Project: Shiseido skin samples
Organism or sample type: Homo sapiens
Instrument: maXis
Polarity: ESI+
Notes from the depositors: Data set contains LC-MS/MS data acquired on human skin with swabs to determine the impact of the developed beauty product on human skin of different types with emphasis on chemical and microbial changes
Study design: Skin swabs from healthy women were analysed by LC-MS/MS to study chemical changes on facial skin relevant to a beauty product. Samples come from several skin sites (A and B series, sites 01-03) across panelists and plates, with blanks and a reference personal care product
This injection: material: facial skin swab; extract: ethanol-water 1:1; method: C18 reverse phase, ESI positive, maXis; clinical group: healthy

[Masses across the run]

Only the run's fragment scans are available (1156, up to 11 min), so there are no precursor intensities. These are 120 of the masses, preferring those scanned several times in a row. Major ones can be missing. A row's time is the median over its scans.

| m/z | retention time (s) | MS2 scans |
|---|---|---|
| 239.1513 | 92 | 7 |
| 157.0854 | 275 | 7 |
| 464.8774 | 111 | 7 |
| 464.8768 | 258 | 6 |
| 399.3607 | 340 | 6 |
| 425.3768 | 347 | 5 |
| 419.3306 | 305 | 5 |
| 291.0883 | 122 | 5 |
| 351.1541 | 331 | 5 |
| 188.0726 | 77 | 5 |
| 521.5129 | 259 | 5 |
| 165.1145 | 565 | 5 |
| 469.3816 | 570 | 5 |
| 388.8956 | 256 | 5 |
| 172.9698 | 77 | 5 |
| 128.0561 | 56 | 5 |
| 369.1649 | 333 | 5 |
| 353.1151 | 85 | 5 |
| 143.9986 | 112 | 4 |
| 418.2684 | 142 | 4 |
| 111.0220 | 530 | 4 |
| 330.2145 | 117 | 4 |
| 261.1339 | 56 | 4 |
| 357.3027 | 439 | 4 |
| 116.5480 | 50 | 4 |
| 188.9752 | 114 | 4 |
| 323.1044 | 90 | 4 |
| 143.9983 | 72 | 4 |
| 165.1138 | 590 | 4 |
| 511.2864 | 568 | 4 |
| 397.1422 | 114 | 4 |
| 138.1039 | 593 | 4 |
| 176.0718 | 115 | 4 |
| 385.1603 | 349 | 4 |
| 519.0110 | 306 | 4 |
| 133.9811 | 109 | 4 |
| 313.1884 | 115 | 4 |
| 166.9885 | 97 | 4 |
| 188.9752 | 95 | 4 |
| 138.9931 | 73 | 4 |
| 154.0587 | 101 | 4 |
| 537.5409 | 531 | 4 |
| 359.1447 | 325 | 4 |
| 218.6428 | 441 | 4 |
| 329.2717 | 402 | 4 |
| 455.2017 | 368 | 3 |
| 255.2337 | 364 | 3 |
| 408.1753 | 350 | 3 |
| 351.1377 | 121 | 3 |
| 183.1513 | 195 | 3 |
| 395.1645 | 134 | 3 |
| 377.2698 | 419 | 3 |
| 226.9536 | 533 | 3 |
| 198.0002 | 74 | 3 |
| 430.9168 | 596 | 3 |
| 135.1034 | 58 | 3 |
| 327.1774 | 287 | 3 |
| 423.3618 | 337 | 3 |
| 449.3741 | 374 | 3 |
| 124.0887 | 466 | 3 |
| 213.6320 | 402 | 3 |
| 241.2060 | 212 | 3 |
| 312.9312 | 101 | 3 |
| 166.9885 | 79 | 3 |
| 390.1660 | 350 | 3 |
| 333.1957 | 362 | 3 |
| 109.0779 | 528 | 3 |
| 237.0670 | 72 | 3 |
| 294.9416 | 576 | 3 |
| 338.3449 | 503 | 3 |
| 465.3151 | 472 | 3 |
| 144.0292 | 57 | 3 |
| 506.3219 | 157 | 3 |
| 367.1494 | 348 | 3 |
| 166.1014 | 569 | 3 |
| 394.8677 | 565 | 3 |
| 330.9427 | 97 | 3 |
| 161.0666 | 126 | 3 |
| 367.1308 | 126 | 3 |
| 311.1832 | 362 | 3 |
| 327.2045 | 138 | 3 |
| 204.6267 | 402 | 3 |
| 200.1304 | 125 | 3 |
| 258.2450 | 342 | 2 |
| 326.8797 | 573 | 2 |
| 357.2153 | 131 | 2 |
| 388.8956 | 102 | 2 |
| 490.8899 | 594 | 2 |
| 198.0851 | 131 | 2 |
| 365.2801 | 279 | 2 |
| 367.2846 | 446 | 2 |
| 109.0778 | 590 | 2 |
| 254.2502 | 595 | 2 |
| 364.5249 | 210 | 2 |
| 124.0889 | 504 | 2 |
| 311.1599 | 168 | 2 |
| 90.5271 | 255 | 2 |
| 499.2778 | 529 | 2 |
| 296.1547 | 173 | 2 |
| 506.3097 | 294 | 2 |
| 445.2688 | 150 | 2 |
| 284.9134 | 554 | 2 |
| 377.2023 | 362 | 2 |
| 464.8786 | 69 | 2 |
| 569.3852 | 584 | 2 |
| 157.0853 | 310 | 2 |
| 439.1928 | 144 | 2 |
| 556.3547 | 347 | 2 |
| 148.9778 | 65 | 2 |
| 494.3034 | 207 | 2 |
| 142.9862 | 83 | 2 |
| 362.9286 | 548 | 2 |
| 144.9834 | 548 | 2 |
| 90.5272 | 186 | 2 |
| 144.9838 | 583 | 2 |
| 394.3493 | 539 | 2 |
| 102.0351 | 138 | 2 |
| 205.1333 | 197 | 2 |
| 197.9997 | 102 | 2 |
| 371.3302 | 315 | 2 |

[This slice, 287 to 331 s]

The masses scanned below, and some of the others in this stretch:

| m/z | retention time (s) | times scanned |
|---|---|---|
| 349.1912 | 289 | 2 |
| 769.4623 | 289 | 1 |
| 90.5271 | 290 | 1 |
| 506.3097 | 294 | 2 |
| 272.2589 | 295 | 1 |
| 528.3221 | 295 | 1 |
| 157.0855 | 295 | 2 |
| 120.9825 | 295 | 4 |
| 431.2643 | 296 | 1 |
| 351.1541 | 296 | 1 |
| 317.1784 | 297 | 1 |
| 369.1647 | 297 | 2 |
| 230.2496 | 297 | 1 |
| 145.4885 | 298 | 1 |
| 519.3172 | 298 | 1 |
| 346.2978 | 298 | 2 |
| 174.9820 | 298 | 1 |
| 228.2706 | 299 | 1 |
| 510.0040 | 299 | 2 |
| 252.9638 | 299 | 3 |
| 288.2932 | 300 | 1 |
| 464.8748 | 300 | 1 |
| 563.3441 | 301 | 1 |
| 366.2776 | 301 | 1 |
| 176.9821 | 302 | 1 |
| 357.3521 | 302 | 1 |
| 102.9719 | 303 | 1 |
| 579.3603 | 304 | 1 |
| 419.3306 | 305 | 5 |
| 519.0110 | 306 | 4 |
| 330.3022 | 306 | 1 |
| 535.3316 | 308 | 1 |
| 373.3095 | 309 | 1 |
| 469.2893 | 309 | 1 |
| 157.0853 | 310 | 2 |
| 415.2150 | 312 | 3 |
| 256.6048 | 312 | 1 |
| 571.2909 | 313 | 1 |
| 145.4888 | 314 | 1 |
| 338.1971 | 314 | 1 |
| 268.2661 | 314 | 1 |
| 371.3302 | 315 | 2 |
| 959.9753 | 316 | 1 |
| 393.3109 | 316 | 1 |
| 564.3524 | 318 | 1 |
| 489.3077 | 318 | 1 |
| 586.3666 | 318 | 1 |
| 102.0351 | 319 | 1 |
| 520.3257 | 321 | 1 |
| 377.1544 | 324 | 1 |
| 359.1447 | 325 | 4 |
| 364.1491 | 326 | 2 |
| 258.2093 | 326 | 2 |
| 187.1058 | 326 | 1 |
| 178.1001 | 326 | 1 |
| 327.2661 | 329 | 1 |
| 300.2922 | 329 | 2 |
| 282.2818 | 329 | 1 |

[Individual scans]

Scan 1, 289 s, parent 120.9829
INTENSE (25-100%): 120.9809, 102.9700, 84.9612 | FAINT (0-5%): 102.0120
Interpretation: Likely inorganic or metal-containing ion. This scan alone may not settle the call.

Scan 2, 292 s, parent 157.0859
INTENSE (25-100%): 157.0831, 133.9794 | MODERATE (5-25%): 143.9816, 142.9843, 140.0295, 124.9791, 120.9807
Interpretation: Likely inorganic or metal-containing ion.

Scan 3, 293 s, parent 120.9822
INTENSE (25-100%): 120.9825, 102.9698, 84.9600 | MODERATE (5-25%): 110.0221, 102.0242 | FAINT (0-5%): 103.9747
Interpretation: Likely inorganic or metal-containing ion. This scan alone may not settle the call.

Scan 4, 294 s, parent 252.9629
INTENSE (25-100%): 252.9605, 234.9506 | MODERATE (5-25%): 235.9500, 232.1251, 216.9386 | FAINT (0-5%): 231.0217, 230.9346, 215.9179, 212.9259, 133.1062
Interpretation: Likely inorganic or metal-containing ion.

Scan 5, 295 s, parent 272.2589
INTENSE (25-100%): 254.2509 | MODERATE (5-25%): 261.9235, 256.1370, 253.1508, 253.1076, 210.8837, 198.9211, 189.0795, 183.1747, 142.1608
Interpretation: Best ion formula, uncertain: C16H34NO2+.
Assigned peaks: 142.1608: C9H20N+ loss of C7H14O2 | 183.1747: C12H23O+ loss of C4H11NO | 254.2509: C16H32NO+ loss of H2O

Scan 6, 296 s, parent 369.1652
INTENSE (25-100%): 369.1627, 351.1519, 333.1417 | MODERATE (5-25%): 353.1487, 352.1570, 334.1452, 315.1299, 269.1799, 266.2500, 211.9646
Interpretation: Mass differences fit H2O to 351.1519, 2 H2O to 333.1417. No formula scored well. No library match.

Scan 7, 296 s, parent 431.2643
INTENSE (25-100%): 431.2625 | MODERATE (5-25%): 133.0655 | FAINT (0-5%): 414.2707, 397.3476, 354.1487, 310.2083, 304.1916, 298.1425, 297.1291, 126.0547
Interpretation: Best ion formula, uncertain: C20H40NaO8+. This ion alone may not settle the call.

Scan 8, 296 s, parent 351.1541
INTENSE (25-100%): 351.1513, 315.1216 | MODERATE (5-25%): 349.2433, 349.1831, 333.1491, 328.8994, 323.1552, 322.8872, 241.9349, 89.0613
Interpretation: Fragments with one fitting formula: 89.0613 C4H9O2+. Possible markers: 89.0613 (polyethylene glycol unit). No formula scored well. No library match.

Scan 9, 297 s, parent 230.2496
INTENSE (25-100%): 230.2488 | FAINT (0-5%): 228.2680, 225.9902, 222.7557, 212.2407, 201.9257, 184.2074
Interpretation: Best ion formula, uncertain: C14H32NO+. This scan alone may not settle the call.

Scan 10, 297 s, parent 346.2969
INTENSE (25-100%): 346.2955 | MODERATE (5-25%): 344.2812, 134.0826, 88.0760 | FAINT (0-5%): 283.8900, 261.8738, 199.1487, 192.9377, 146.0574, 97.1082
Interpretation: Best ion formula, uncertain: C19H40NO4+. This scan alone may not settle the call.

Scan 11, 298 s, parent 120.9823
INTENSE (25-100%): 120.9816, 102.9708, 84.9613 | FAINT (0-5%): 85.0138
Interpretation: Likely inorganic or metal-containing ion. This scan alone may not settle the call.

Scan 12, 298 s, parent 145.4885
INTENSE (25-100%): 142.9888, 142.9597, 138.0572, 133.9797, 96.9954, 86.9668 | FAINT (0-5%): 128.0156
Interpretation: Likely inorganic or metal-containing ion. This scan alone may not settle the call.

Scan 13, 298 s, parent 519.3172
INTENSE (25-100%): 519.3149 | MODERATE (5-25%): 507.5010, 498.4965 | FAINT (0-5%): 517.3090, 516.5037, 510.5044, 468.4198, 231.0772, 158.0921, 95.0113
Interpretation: The ion is C24H48NaO10+. This ion alone may not settle the call.

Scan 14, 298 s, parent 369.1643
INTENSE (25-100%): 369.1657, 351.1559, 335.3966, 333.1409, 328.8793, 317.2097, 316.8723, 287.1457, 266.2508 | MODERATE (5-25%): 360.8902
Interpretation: Mass differences fit H2O to 351.1559, 2 H2O to 333.1409. No formula scored well. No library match.

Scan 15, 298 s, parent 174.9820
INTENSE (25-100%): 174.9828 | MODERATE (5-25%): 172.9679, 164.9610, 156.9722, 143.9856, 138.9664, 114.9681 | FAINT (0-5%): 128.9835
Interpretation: Likely inorganic or metal-containing ion. This scan alone may not settle the call.

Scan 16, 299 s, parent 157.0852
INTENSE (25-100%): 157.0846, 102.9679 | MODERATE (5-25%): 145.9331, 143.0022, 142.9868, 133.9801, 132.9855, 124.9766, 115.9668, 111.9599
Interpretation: Likely inorganic or metal-containing ion. This scan alone may not settle the call.

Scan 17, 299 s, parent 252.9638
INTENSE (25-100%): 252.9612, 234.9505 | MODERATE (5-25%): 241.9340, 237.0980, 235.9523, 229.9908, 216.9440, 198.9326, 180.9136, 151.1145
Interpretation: Likely inorganic or metal-containing ion. This scan alone may not settle the call.

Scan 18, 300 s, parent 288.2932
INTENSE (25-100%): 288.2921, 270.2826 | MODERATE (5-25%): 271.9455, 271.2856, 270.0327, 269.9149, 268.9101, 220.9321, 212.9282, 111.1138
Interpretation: Best ion formula, uncertain: C17H38NO2+. This scan alone may not settle the call.

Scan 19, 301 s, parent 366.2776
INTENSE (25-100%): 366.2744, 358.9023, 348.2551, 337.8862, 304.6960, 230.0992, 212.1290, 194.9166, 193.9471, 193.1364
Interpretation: Best ion formula, uncertain: C20H36N3O3+. This scan alone may not settle the call. Some main peaks are unassigned, so the spectrum may be mixed.

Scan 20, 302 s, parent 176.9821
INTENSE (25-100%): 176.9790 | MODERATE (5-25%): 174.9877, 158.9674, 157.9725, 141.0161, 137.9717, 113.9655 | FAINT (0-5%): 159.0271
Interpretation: Likely inorganic or metal-containing ion. This scan alone may not settle the call.

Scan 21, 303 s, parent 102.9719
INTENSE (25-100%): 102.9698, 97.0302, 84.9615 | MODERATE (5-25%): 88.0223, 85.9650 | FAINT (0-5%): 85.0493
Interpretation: Likely inorganic or metal-containing ion. This scan alone may not settle the call.

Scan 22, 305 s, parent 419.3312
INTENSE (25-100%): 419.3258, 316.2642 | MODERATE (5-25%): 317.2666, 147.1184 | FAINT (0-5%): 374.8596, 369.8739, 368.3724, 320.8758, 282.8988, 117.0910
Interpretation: Tentative formulas, best first: C23H48O4P+ 0.15. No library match.

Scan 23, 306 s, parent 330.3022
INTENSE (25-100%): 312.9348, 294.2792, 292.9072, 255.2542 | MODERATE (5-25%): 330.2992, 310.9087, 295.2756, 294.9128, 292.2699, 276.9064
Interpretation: Best ion formula, uncertain: C19H40NO3+. Some main peaks are unassigned, so the spectrum may be mixed.

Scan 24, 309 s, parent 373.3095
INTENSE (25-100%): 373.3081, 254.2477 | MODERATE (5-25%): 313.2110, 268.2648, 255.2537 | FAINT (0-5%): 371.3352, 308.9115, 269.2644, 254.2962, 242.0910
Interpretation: Tentatively CCCCCCCCCCCCCC(=O)NCCN(CCO)CC(=O)O or a related isomer (C20H40N2O4, [M+H]+). Likely class: Carboxylic acids and derivatives.
Assigned peaks: 254.2477: C16H32NO+ loss of C4H9NO3 | 268.2648: C17H34NO+ loss of C3H7NO3 | 373.3081: C20H41N2O4+ precursor

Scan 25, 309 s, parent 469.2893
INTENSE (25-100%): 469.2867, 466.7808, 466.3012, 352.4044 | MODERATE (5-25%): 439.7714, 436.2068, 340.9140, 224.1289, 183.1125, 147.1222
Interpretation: No formula scored well. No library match.

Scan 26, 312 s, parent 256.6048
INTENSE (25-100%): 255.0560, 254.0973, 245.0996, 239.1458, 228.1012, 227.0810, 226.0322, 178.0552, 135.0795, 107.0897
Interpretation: No formula scored well. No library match.

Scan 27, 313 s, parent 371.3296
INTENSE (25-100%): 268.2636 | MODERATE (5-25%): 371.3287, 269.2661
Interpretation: Best ion formula, uncertain: C21H43N2O3+.
Assigned peaks: 268.2636: C17H34NO+ loss of C4H9NO2 | 371.3287: C21H43N2O3+ precursor

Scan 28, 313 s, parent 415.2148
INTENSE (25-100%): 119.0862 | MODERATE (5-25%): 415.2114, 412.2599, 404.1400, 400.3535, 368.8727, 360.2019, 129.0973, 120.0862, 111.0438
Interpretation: C24H31O6+; most likely C24H30O6 as [M+H]+. No structure assigned. This scan alone may not settle the call.
Assigned peaks: 111.0438: C6H7O2+ | 119.0862: C9H11+ | 415.2114: C24H31O6+ precursor

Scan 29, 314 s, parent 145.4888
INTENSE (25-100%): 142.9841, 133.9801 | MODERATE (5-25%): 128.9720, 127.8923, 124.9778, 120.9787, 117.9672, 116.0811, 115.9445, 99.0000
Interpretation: Likely inorganic or metal-containing ion.

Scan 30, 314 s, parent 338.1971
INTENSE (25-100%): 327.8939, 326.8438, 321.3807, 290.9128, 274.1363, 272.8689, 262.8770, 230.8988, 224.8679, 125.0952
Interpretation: Best ion formula, uncertain: C16H29NNaO5+. This ion alone may not settle the call. Some main peaks are unassigned, so the spectrum may be mixed.

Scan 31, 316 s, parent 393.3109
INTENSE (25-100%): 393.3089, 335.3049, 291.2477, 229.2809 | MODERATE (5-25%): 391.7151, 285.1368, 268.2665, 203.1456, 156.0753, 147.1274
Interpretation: Best ion formula, uncertain: C21H42N2NaO3+. This scan alone may not settle the call.

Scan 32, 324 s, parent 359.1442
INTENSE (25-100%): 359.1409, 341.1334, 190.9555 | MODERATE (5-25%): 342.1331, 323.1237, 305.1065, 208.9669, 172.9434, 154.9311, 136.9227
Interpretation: Mass differences fit H2O to 341.1334, 2 H2O to 323.1237. No formula scored well. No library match.

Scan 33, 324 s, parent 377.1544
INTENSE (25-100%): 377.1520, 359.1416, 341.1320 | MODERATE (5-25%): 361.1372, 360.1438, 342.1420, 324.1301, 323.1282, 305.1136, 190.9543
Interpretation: Best ion formula, uncertain: C22H21N2O4+. This scan alone may not settle the call.
Assigned peaks: 323.1282: C20H19O4+ loss of C2H2N2 | 341.1320: C22H17N2O2+ loss of 2 H2O | 359.1416: C22H19N2O3+ loss of H2O | 377.1520: C22H21N2O4+ precursor
Structure candidates for C22H20N2O4 [M+H]+, most likely first: 0.24 2,5-bis(4-methylanilino)terephthalic acid, Cc1ccc(Nc2cc(C(=O)O)c(Nc3ccc(C)cc3)cc2C(=O)O)cc1 | 0.06 2,5-bis(2-methylanilino)terephthalic acid, Cc1ccccc1Nc1cc(C(=O)O)c(Nc2ccccc2C)cc1C(=O)O | 0.70 not listed

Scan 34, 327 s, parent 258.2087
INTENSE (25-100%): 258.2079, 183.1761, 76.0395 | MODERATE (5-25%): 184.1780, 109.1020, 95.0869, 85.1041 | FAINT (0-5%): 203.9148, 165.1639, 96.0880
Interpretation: [M+H]+ of C14H27NO3; probably N-Lauroylglycine, CCCCCCCCCCCC(=O)NCC(=O)O or a near isomer. Likely class: Carboxylic acids and derivatives.
Assigned peaks: 76.0395: C2H6NO2+ loss of C12H22O | 95.0869: C7H11+ loss of C7H17NO3 | 109.1020: C8H13+ loss of C6H15NO3 | 165.1639: C12H21+ loss of C2H7NO3 | 183.1761: C12H23O+ loss of C2H5NO2 | 258.2079: C14H28NO3+ precursor

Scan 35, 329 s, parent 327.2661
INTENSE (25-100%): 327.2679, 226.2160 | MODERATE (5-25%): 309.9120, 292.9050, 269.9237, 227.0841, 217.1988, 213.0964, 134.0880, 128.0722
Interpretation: C18H35N2O3+; most likely C18H34N2O3 as [M+H]+. No structure assigned. This scan alone may not settle the call.
Assigned peaks: 128.0722: C6H10NO2+ loss of C12H25NO | 226.2160: C14H28NO+ loss of C4H7NO2 | 327.2679: C18H35N2O3+ precursor

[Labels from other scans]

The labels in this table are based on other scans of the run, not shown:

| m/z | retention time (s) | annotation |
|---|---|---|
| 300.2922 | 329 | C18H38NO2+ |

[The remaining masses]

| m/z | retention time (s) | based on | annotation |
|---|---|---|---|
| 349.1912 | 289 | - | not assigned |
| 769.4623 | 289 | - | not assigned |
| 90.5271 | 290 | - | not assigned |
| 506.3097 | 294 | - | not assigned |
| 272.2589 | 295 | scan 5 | tentatively C16H34NO2+ |
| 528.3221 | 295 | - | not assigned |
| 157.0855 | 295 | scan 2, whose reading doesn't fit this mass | not assigned |
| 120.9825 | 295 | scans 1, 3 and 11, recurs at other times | probably an inorganic or metal-containing ion (perhaps background, or a peak's tail) |
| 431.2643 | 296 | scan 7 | tentatively C20H40NaO8+ |
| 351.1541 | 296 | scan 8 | not assigned |
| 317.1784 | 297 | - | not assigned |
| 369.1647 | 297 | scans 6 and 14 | not assigned |
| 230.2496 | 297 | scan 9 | tentatively C14H32NO+ |
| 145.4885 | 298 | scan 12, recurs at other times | probably an inorganic or metal-containing ion (perhaps background, or a peak's tail) |
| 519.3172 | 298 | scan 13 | probably C24H48NaO10+ |
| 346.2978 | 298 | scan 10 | tentatively C19H40NO4+ |
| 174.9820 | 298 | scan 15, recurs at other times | probably an inorganic or metal-containing ion (perhaps background, or a peak's tail) |
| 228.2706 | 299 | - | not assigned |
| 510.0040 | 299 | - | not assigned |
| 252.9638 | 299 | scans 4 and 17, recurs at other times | probably an inorganic or metal-containing ion (perhaps background, or a peak's tail) |
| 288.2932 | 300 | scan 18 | tentatively C17H38NO2+ |
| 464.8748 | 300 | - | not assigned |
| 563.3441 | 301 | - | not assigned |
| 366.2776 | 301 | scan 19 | tentatively C20H36N3O3+ (the spectrum may be mixed) |
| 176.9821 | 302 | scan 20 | probably an inorganic or metal-containing ion |
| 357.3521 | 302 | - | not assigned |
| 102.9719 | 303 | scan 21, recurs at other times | probably an inorganic or metal-containing ion (perhaps background, or a peak's tail) |
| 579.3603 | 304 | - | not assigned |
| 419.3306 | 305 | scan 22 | not assigned |
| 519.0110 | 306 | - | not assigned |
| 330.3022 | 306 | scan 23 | tentatively C19H40NO3+ (the spectrum may be mixed) |
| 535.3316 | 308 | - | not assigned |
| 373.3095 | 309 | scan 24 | tentatively CCCCCCCCCCCCCC(=O)NCCN(CCO)CC(=O)O or an isomer, C20H40N2O4 [M+H]+, usually a lab contaminant |
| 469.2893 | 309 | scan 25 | not assigned |
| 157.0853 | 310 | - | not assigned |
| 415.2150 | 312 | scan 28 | probably C24H30O6 [M+H]+ |
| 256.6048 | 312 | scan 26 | not assigned |
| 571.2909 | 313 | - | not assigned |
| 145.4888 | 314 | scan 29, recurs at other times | probably an inorganic or metal-containing ion (perhaps background, or a peak's tail) |
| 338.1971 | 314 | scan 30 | tentatively C16H29NNaO5+ (the spectrum may be mixed) |
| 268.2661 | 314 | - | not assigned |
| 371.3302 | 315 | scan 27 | tentatively C21H43N2O3+ |
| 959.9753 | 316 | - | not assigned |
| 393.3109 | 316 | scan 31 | tentatively C21H42N2NaO3+ |
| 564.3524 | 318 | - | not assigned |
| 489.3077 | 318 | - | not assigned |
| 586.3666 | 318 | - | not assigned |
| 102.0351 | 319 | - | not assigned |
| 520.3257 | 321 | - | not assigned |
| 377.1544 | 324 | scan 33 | tentatively C22H21N2O4+ |
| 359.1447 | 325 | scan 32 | not assigned |
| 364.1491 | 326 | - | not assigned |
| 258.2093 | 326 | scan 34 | likely N-Lauroylglycine or an isomer, C14H27NO3 [M+H]+ |
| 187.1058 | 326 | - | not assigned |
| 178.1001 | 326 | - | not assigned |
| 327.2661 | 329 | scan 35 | probably C18H34N2O3 [M+H]+ |
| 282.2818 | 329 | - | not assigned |